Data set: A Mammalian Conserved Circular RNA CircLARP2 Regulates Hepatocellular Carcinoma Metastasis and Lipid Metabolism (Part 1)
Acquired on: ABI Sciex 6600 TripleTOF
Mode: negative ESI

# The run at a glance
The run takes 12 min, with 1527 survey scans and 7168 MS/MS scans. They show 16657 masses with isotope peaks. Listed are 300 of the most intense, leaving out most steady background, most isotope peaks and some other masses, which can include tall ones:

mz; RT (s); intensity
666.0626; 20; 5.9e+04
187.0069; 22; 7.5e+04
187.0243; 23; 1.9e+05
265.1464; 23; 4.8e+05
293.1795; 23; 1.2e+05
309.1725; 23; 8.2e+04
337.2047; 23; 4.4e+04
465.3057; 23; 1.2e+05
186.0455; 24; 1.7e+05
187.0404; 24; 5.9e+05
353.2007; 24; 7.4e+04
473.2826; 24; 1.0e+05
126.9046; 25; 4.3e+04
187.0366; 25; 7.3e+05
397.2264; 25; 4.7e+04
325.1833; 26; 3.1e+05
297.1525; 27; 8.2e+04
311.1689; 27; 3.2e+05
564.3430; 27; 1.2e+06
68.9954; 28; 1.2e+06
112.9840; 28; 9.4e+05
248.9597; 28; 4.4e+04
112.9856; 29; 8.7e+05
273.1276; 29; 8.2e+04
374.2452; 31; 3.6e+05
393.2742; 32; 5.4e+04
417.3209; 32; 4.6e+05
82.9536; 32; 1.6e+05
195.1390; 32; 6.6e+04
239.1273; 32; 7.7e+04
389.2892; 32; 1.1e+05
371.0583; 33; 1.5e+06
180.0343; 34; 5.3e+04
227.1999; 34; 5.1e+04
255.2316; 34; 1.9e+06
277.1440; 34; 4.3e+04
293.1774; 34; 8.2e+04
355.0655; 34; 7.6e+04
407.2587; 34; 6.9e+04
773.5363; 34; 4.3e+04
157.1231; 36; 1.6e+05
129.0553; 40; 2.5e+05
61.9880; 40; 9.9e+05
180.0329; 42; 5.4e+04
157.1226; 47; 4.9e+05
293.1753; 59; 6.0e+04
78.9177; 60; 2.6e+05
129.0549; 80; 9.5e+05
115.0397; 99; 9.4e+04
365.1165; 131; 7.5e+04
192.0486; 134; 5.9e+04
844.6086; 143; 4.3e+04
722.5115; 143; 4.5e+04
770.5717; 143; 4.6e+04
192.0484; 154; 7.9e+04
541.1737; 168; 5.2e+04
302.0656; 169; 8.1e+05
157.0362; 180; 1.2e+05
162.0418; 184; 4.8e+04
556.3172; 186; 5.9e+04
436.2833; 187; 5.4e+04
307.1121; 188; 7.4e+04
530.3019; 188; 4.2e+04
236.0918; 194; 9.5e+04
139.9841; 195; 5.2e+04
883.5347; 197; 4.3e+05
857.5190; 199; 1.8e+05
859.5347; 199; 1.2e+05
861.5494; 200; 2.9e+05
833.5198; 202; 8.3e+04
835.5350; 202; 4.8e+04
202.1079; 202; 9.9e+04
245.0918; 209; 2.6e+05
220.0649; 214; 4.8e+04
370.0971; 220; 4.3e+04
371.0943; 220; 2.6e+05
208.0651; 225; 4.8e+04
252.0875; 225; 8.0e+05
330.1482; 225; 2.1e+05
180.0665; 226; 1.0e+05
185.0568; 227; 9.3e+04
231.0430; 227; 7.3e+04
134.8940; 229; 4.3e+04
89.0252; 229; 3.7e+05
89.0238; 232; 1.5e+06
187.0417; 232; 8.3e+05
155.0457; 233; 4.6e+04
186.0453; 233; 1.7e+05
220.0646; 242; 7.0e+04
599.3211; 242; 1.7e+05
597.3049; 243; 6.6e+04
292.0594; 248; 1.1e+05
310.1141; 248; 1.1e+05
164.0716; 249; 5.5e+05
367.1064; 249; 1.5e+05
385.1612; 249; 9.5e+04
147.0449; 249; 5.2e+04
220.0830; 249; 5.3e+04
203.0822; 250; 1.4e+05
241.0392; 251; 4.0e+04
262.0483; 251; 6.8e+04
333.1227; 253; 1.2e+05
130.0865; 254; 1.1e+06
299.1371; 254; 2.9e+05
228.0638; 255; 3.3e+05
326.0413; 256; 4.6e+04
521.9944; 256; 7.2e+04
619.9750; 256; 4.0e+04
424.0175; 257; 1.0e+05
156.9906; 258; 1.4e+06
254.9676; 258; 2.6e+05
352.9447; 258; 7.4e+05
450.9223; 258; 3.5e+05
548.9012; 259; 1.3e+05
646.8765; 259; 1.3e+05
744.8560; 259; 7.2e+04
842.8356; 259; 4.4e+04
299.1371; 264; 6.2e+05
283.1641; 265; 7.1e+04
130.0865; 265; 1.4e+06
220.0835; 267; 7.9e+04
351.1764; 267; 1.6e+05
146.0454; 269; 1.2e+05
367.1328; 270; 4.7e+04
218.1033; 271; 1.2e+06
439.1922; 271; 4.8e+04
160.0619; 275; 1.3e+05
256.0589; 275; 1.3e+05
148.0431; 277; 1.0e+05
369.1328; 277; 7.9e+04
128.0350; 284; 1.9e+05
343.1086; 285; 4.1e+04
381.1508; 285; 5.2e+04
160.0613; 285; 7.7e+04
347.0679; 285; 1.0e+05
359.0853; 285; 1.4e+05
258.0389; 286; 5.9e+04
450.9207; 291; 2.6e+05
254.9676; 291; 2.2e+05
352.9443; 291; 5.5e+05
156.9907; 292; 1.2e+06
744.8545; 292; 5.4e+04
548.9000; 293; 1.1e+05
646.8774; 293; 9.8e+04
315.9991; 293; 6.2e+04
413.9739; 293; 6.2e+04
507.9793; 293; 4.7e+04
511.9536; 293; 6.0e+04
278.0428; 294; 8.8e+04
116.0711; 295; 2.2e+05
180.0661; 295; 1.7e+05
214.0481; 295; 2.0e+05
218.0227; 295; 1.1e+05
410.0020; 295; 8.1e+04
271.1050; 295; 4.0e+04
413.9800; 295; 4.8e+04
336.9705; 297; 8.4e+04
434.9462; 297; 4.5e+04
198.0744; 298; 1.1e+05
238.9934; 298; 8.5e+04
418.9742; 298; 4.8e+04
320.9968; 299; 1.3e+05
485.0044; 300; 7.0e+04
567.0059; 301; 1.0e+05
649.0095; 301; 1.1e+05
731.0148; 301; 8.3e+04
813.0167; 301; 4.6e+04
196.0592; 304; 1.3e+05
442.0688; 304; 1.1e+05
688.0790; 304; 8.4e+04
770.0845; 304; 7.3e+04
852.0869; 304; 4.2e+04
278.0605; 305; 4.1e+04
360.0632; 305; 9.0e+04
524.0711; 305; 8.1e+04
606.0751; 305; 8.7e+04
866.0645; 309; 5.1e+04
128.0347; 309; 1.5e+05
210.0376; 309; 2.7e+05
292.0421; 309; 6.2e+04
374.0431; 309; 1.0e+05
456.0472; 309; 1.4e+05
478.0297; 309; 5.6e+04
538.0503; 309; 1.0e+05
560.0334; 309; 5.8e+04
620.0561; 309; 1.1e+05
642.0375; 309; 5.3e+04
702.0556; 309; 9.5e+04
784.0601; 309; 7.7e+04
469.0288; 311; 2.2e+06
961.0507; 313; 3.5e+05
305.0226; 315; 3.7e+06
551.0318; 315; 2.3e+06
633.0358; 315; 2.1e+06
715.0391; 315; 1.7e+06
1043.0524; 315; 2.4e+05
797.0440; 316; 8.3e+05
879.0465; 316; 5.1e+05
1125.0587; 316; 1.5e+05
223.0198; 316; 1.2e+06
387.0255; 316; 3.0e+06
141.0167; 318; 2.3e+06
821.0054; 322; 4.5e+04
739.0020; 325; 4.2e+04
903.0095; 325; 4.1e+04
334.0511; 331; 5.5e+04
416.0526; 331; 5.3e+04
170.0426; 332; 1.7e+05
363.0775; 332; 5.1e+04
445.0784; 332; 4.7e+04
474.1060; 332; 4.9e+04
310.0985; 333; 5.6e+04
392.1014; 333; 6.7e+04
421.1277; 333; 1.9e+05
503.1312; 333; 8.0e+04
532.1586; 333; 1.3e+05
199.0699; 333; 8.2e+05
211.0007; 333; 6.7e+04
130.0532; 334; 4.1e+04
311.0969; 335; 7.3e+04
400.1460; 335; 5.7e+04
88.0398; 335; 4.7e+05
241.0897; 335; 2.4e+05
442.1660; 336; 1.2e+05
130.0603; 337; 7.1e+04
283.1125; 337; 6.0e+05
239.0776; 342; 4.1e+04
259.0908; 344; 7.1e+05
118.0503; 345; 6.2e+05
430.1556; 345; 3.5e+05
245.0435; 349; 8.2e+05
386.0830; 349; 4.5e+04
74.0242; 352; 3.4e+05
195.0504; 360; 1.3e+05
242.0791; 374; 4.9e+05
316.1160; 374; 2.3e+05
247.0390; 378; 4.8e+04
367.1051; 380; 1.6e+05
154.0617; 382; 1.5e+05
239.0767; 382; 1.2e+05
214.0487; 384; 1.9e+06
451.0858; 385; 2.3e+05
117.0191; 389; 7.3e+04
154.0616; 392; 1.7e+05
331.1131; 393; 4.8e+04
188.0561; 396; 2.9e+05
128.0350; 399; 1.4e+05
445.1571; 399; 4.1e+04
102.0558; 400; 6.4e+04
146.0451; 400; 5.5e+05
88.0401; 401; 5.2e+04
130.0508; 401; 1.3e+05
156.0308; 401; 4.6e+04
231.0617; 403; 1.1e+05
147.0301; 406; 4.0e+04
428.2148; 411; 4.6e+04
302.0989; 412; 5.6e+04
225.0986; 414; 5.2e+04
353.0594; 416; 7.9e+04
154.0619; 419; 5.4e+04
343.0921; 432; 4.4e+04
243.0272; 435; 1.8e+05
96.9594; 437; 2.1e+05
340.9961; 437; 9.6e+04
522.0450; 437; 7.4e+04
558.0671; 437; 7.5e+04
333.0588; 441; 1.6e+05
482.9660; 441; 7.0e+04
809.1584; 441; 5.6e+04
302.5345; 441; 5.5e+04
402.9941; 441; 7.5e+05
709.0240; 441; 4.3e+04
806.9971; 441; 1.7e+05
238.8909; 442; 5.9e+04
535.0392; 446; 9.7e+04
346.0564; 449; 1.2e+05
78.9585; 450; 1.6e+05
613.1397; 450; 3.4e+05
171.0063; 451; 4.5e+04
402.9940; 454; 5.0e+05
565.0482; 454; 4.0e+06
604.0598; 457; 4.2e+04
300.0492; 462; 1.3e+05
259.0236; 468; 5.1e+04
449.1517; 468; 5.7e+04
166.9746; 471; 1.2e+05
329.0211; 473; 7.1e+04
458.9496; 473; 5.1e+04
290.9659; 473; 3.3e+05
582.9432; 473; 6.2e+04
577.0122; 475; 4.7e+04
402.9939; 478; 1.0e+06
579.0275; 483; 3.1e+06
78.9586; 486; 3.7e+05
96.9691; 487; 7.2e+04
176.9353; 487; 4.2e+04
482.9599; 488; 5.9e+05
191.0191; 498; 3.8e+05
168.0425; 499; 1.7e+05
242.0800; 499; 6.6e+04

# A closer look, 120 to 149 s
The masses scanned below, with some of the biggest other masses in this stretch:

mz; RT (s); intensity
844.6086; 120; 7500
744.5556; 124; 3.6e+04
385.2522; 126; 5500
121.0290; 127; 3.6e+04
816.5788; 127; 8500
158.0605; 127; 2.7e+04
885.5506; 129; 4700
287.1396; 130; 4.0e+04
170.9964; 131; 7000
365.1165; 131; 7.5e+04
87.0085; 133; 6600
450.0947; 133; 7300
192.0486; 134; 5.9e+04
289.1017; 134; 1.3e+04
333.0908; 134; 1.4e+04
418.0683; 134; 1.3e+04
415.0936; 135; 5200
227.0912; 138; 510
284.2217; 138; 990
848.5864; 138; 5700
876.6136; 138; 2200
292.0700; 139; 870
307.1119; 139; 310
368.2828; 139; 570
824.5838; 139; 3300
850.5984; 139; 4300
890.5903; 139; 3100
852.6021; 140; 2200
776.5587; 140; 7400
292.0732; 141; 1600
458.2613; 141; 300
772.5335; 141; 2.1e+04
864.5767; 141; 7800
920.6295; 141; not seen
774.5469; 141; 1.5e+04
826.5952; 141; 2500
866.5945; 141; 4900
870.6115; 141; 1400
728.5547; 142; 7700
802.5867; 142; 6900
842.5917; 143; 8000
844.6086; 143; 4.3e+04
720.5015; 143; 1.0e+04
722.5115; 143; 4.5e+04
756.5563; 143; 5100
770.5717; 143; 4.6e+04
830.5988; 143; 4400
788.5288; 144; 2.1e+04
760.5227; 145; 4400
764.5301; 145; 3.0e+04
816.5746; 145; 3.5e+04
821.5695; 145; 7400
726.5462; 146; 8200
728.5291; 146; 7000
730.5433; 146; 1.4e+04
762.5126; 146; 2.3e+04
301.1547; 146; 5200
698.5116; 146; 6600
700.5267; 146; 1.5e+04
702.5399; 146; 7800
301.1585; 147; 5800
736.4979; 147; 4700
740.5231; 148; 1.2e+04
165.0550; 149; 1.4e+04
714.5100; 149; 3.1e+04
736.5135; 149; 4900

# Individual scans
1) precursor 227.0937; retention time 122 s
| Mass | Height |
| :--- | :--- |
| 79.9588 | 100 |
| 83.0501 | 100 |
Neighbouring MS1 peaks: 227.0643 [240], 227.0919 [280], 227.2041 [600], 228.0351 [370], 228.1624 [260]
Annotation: Ion formula probably C11H15O5-. This scan alone may not settle the call. Estimated probability 0.82. The spectrum may be mixed.
Annotated peaks:
83.0501: C5H7O-

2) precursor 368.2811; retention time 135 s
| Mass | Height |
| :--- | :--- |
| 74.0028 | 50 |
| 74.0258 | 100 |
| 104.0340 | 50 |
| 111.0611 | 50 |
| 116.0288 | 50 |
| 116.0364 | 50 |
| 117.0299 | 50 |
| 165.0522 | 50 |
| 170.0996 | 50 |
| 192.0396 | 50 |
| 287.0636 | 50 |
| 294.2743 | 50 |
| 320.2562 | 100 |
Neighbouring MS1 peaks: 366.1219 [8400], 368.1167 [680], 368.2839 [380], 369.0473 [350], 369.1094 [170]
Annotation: Ion formula probably C21H38NO4-. This scan alone may not settle the call. The spectrum may be mixed.

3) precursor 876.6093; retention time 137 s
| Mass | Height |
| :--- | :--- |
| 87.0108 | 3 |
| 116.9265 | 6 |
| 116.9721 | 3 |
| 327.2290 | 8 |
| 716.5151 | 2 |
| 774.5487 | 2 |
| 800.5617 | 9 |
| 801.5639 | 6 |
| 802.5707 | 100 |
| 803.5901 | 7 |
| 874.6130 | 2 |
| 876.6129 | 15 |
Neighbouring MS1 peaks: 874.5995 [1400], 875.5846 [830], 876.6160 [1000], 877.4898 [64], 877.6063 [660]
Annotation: Tentatively the lipid PC O-40:8 (C48H82NO7P, [M+CH3COO]-). The selected precursor is its M+2 isotope peak. Estimated probability 0.53.

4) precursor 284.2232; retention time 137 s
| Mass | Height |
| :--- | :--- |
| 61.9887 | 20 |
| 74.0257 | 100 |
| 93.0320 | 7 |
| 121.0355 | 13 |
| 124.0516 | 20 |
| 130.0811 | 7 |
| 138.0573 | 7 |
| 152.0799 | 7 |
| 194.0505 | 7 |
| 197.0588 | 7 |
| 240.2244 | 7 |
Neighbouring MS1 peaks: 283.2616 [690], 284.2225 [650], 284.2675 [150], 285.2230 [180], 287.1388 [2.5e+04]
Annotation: Ion formula probably C16H30NO3-. Estimated probability 0.74.
Annotated peaks:
74.0257: C2H4NO2-

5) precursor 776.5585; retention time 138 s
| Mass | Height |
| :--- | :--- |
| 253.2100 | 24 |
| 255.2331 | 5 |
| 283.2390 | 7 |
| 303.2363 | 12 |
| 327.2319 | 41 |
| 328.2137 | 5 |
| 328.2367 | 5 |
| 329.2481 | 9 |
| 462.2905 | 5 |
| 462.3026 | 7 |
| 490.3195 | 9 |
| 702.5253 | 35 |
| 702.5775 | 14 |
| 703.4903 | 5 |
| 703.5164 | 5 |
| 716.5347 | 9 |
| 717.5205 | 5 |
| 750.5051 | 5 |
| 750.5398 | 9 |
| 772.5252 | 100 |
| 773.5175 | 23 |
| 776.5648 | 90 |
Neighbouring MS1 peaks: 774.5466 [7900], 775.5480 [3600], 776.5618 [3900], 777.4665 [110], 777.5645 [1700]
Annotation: Ion formula probably C45H79NO7P-. This scan alone may not settle the call.

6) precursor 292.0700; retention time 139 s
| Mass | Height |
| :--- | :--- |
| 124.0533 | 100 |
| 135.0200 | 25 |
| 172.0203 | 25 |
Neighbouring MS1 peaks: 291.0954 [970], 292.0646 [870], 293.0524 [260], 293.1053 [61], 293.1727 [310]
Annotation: Ion formula probably C10H15ClN3O5-. This ion alone may not settle the call. Estimated probability 0.72.
Annotated peaks:
124.0533: C4H11ClNO-

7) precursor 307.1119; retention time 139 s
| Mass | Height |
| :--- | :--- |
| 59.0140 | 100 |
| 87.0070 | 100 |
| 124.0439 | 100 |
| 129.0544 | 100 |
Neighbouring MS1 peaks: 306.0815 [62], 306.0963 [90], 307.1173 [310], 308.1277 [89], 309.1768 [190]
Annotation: [M-H]- of C15H20N2O3S; best candidate, uncertain: benzylpenilloic acid, CC1(C)SC(CNC(=O)Cc2ccccc2)NC1C(=O)O. This scan alone may not settle the call. Estimated probability 0.64.
Candidates for C15H20N2O3S [M-H]-, with the chance of each:
benzylpenilloic acid, CC1(C)SC(CNC(=O)Cc2ccccc2)NC1C(=O)O (0.64)
none of these (0.36)
Annotated peaks:
59.0140: C2H3O2-
124.0439: C3H10NO2S-
129.0544: C6H9O3-

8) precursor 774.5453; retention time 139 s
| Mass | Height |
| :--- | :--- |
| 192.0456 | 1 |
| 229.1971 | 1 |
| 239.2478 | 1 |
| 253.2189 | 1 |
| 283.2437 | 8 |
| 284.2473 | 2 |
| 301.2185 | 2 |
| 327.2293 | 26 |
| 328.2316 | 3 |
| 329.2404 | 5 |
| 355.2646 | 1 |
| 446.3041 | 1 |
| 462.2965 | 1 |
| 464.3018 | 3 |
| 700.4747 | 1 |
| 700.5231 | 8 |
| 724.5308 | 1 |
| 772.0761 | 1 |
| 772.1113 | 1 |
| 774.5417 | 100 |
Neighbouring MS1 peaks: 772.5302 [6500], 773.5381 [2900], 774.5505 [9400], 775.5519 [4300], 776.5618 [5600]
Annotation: Tentatively the lipid PE O-40:7 (C45H78NO7P, [M-H]-). Estimated probability 0.52.
Annotated peaks:
283.2437: C21H31-
301.2185: C20H29O2-
327.2293: C15H36O5P-
355.2646: C24H35O2-
446.3041: C23H45NO5P-
774.5417: C45H77NO7P- (precursor)

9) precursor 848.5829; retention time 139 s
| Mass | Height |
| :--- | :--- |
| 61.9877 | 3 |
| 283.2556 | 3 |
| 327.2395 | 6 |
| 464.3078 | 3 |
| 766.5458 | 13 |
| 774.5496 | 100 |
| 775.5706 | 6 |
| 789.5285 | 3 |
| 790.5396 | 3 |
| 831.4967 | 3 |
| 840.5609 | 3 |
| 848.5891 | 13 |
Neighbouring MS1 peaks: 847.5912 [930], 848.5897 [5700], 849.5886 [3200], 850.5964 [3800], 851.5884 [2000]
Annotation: Ion formula probably C48H83NO9P-. This scan alone may not settle the call.

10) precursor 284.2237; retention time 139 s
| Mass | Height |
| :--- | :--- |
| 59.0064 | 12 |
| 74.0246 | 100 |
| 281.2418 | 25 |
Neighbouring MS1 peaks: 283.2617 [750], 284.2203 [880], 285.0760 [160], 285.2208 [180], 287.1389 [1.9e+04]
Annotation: [M-H]- of C16H31NO3; a weak lead is Gly-C14:0, CCCCCCCCCCCCCC(=O)NCC(=O)O or something close to it. Estimated probability 0.58.
Annotated peaks:
74.0246: C2H4NO2-

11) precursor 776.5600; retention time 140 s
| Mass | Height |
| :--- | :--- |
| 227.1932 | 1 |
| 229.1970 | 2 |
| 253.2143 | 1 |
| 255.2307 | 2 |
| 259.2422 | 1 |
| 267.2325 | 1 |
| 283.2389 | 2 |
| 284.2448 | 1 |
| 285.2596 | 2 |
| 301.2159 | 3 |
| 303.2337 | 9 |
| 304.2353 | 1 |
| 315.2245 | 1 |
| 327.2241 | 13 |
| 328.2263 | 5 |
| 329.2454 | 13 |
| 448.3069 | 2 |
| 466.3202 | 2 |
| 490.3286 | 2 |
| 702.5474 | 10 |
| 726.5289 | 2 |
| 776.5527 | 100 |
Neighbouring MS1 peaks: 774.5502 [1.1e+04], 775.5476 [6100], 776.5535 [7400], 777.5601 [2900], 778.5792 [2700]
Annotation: Ion formula probably C45H79NO7P-. Estimated probability 0.80.
Annotated peaks:
229.1970: C17H25-
255.2307: C16H31O2-
259.2422: C19H31-
267.2325: C17H31O2-
285.2596: C21H33-
301.2159: C20H29O2-
303.2337: C20H31O2-
329.2454: C22H33O2-
490.3286: C25H49NO6P-
776.5527: C45H79NO7P- (precursor)

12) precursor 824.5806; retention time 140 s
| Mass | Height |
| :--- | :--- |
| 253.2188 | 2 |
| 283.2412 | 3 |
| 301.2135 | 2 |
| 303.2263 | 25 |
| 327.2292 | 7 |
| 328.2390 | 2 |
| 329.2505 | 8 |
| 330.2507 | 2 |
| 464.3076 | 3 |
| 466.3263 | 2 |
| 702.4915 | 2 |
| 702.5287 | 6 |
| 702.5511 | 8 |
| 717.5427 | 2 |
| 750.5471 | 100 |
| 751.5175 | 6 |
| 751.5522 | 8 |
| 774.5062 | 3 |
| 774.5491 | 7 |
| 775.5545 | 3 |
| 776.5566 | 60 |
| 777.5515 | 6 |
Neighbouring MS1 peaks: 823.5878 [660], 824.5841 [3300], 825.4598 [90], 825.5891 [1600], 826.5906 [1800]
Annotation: Composition C46H83NO9P-; not identified further. Estimated probability 0.95. Class: Glycerophospholipids.
Annotated peaks:
327.2292: C15H36O5P-
329.2505: C22H33O2-
776.5566: C45H79NO7P- (CH4O2 lost)

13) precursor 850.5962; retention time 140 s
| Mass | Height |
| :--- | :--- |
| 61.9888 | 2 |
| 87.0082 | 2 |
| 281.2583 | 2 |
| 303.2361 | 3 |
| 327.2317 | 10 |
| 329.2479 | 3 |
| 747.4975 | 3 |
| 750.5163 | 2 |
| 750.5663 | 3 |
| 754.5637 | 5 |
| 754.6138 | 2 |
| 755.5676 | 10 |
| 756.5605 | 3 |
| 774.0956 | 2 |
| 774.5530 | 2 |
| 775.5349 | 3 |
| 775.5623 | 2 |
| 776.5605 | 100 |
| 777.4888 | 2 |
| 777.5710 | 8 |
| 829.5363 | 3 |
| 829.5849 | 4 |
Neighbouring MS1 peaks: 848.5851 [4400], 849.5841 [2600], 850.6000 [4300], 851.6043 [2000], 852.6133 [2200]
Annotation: Ion formula probably C48H85NO9P-. Estimated probability 0.81. Class: Glycerophospholipids.

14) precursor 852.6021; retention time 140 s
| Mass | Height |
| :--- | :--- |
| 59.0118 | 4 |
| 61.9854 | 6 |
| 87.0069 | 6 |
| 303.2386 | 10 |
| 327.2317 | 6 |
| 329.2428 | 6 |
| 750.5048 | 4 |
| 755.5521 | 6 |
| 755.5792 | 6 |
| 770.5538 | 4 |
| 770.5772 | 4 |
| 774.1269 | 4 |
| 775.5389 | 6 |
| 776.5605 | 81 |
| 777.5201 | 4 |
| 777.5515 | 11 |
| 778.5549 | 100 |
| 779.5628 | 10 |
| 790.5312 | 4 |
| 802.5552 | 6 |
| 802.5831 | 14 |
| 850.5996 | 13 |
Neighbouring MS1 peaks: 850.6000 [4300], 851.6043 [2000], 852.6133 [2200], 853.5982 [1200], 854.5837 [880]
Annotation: Probably PC O-38:6, C46H82NO7P, as [M+CH3COO]-. The selected precursor is its M+2 isotope peak. Estimated probability 0.78.

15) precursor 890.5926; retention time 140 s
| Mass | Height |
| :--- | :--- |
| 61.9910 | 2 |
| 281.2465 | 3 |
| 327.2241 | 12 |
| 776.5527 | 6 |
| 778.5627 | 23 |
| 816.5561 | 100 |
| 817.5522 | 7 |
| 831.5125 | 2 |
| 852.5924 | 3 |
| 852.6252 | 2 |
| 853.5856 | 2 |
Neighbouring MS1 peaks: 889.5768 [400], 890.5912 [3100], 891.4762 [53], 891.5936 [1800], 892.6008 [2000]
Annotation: Likely formula C48H82NO8P ([M+CH3COO]-, ion C50H85NO10P-). Estimated probability 0.93. Class: Glycerophospholipids.

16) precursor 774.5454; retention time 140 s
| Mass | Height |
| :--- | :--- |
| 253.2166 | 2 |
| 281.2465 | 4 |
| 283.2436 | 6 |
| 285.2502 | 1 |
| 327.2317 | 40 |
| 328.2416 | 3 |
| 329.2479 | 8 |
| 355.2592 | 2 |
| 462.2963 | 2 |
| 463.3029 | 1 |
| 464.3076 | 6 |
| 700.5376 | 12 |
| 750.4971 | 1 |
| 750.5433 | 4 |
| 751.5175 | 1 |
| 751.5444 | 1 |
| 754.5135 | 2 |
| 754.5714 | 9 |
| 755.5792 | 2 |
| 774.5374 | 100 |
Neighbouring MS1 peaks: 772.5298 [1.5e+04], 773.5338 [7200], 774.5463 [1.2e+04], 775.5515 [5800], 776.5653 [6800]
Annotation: Tentatively the lipid PE O-40:7 (C45H78NO7P, [M-H]-). Estimated probability 0.52.
Annotated peaks:
281.2465: C18H33O2-
283.2436: C21H31-
329.2479: C22H33O2-
355.2592: C17H40O5P-
700.5376: C43H75NO4P- (C2H2O3 lost)
774.5374: C45H77NO7P- (precursor)

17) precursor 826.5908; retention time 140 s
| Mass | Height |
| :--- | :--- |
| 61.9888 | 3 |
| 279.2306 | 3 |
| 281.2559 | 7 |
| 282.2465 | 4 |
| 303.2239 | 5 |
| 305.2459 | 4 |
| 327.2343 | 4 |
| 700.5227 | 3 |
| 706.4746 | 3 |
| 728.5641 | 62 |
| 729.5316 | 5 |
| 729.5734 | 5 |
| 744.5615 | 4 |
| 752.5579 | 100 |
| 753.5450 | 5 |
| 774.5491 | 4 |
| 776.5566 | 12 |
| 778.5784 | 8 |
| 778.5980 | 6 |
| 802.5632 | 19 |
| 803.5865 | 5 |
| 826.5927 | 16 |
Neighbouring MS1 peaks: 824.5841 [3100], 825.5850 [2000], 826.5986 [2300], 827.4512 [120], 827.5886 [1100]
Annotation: Ion formula probably C46H83NO9P-. The selected precursor is its M+2 isotope peak. Estimated probability 0.86.

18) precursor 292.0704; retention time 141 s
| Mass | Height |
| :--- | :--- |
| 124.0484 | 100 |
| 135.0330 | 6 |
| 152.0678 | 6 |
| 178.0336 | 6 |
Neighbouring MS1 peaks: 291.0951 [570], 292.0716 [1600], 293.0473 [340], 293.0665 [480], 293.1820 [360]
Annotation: Ion formula probably C10H15ClN3O5-. This ion alone may not settle the call. Estimated probability 0.76.
Annotated peaks:
135.0330: C4H8ClN2O-
152.0678: C3H10N3O4-

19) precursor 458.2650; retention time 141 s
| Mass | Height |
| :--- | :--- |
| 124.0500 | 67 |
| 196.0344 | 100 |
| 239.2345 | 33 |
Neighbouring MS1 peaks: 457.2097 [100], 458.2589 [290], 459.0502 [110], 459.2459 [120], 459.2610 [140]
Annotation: Probably LPE O-16:1, C21H44NO6P, as [M+Na-2H]-. This ion alone may not settle the call. Estimated probability 0.83.
Annotated peaks:
196.0344: C3H12NNaO5P-

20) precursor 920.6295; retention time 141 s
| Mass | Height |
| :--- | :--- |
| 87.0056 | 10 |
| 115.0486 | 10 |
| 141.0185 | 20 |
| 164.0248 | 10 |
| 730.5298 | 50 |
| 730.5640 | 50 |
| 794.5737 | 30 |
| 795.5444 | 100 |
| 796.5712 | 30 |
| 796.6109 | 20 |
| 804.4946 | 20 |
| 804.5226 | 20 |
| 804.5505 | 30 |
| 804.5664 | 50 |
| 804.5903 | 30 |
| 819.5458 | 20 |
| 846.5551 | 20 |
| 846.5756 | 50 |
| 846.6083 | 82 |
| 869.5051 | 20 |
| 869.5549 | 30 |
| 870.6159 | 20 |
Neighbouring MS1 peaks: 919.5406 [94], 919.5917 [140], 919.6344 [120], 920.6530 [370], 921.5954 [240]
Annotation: Tentatively the lipid Hex2Cer 34:1;O2 (C46H87NO13, [M+CH3COO]-). Estimated probability 0.58.
Annotated peaks:
141.0185: C6H5O4-
730.5298: C36H76NO13-
794.5737: C45H80NO10-
795.5444: C41H79O14-
796.6109: C42H86NO12-
804.5226: C45H74NO11-
804.5505: C42H78NO13-
804.5903: C43H82NO12-
819.5458: C43H79O14-
846.5551: C44H80NO14- (C4H10O lost)
870.6159: C44H88NO15- (C4H2 lost)

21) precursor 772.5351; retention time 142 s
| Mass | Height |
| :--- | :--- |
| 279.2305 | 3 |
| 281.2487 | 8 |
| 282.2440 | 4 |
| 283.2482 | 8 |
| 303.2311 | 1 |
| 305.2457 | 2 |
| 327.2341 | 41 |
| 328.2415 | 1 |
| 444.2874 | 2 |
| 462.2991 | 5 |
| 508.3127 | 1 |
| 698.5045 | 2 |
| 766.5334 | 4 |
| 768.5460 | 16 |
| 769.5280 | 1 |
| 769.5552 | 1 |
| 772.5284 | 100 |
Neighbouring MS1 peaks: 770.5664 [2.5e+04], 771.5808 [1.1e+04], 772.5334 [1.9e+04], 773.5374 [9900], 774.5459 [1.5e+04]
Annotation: Probably PE O-40:8, C45H76NO7P, as [M-H]-. Estimated probability 0.75.
Annotated peaks:
279.2305: C18H31O2-
281.2487: C18H33O2-
282.2440: C17H32NO2-
305.2457: C20H33O2-
327.2341: C22H31O2-
772.5284: C45H75NO7P- (precursor)

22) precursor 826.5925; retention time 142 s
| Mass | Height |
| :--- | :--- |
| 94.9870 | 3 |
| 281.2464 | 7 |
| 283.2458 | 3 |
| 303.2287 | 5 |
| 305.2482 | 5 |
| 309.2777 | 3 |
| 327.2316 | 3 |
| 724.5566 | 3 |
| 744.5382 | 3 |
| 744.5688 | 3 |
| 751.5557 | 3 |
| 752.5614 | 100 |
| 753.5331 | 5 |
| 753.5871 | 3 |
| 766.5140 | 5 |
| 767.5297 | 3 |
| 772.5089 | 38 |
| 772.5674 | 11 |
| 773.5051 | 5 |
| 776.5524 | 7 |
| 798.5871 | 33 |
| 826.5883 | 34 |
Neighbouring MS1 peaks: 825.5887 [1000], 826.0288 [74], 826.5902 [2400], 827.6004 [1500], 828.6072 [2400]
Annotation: Tentatively the lipid PC O-36:4 (C44H82NO7P, [M+CH3COO]-). This scan alone may not settle the call. Estimated probability 0.54.
Annotated peaks:
281.2464: C18H33O2-
305.2482: C20H33O2-
772.5674: C46H79NO6P- (3 H2O lost)
776.5524: C45H79NO7P-
826.5883: C46H85NO9P- (precursor)

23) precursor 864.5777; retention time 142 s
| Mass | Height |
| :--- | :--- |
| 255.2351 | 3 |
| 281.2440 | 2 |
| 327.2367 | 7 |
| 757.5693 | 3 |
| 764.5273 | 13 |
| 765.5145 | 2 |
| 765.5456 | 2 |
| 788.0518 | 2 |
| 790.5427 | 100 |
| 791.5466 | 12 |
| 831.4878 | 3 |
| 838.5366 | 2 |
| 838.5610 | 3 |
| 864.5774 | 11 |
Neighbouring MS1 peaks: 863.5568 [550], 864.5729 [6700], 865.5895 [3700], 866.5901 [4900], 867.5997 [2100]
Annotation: Composition C48H83NO10P-; not identified further.

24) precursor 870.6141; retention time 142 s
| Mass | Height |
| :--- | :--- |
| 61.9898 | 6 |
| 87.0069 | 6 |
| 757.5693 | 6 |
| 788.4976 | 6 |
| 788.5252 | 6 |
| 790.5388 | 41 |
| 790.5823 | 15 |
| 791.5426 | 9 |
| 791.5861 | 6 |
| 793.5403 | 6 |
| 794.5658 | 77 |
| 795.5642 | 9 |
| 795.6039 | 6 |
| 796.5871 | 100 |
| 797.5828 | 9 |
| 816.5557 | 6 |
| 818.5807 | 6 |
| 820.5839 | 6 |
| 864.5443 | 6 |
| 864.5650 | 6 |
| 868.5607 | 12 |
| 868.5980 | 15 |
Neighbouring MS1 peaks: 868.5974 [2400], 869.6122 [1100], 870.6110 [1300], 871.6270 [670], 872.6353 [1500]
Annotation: Ion formula probably C48H87NO10P-. The selected precursor is its M+2 isotope peak. Estimated probability 0.66.

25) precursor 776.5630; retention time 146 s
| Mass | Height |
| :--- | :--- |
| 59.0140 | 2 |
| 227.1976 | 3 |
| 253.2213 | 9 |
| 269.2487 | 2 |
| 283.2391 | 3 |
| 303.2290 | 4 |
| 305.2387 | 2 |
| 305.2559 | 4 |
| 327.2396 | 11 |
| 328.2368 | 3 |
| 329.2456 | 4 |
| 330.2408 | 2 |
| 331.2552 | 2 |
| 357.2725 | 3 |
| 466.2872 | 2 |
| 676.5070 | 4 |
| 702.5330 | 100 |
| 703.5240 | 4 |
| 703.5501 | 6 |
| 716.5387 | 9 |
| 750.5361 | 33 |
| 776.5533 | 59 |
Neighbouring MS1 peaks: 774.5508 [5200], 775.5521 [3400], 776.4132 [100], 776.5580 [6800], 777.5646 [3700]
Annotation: Elutes with scan 13, whose fragments include this mass, so it may be a piece broken off in the ion source. Going by this scan only: Ion formula probably C45H79NO7P-. This scan alone may not settle the call.

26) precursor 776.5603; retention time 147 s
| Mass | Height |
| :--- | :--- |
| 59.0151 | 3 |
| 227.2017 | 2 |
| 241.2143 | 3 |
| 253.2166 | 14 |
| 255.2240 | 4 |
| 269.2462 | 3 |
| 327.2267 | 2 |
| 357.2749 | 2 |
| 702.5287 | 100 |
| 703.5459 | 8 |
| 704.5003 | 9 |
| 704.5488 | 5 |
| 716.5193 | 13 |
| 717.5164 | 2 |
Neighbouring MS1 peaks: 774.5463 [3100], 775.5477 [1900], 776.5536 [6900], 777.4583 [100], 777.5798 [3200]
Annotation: Comes out with scan 13, whose fragments include this mass, so it may be a piece broken off in the ion source. Going by this scan only: Ion formula probably C45H79NO7P-. This scan alone may not settle the call.

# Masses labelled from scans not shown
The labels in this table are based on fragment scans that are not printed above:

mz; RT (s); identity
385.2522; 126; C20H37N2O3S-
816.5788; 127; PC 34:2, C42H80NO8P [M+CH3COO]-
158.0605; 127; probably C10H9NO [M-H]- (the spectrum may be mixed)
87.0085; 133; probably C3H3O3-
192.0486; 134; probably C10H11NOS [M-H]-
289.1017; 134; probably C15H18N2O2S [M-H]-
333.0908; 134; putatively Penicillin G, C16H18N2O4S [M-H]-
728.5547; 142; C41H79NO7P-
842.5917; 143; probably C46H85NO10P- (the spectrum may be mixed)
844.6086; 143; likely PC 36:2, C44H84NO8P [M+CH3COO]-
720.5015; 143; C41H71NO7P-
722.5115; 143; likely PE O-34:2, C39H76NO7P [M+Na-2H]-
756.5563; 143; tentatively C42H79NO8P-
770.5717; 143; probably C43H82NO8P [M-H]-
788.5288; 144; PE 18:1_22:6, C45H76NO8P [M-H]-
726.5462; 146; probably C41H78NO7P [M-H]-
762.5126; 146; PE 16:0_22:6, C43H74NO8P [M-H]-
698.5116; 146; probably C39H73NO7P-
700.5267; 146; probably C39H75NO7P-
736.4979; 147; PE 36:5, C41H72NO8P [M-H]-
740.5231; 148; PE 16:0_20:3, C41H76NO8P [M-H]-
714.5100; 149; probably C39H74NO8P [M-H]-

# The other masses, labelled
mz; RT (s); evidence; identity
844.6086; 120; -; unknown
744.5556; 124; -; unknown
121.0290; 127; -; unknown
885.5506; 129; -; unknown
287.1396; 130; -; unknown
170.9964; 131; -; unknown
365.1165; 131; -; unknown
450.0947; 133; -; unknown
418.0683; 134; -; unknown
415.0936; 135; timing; probably [M-H+CH3COONa]- of the molecule that gives 333.0908 (putatively Penicillin G)
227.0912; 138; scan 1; tentatively C11H15O5- (the spectrum may be mixed)
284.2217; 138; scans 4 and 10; tentatively Gly-C14:0 or an isomer, C16H31NO3 [M-H]-
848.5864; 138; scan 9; tentatively C48H83NO9P-
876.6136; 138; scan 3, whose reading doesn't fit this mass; unknown
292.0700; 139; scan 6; tentatively C10H15ClN3O5-
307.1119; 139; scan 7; tentatively benzylpenilloic acid, C15H20N2O3S [M-H]-
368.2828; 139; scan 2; tentatively C21H38NO4- (the spectrum may be mixed)
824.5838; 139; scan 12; C46H83NO9P-
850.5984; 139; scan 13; tentatively C48H85NO9P-
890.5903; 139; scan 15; probably C48H82NO8P [M+CH3COO]-
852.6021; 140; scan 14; perhaps an isotope peak of C48H85NO9P-
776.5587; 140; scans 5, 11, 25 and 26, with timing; C45H79NO7P-, probably an in-source fragment of the molecule that gives 850.5984 (tentatively C48H85NO9P-)
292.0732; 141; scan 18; tentatively C10H15ClN3O5-
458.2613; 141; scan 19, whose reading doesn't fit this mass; unknown
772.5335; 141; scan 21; likely PE O-40:8, C45H76NO7P [M-H]-
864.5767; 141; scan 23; probably C48H83NO10P-
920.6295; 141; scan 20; tentatively Hex2Cer 34:1;O2, C46H87NO13 [M+CH3COO]- (not in the survey scan, so doubtful)
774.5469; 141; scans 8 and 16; tentatively PE O-40:7, C45H78NO7P [M-H]-
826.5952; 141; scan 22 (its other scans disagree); tentatively PC O-36:4, C44H82NO7P [M+CH3COO]-
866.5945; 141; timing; probably [M-H+CH3COONa]- of the molecule that gives 844.6086 (likely PC 36:2)
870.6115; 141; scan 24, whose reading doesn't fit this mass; unknown
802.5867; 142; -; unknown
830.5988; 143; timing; probably [M+HCOO]- of the molecule that gives 844.6086 (likely PC 36:2)
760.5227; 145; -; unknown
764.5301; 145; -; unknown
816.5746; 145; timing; probably [M+HCOO]- of the molecule that gives 770.5717 (C43H82NO8P)
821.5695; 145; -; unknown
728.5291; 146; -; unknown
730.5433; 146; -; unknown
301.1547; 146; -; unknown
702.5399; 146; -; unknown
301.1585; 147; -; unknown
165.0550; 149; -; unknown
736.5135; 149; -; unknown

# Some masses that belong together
- At 134 s, 2 masses probably come from one molecule, putatively Penicillin G (C16H18N2O4S): 333.0908 [M-H]- and 415.0936 [M-H+CH3COONa]-.
- At 143 s, 3 masses probably come from one molecule, likely PC 36:2 (C44H84NO8P): 844.6086 [M+CH3COO]-, 830.5988 [M+HCOO]- and 866.5945 [M-H+CH3COONa]-.
- At 143 s, 2 masses probably come from one molecule, C43H82NO8P: 770.5717 [M-H]- and 816.5746 [M+HCOO]-.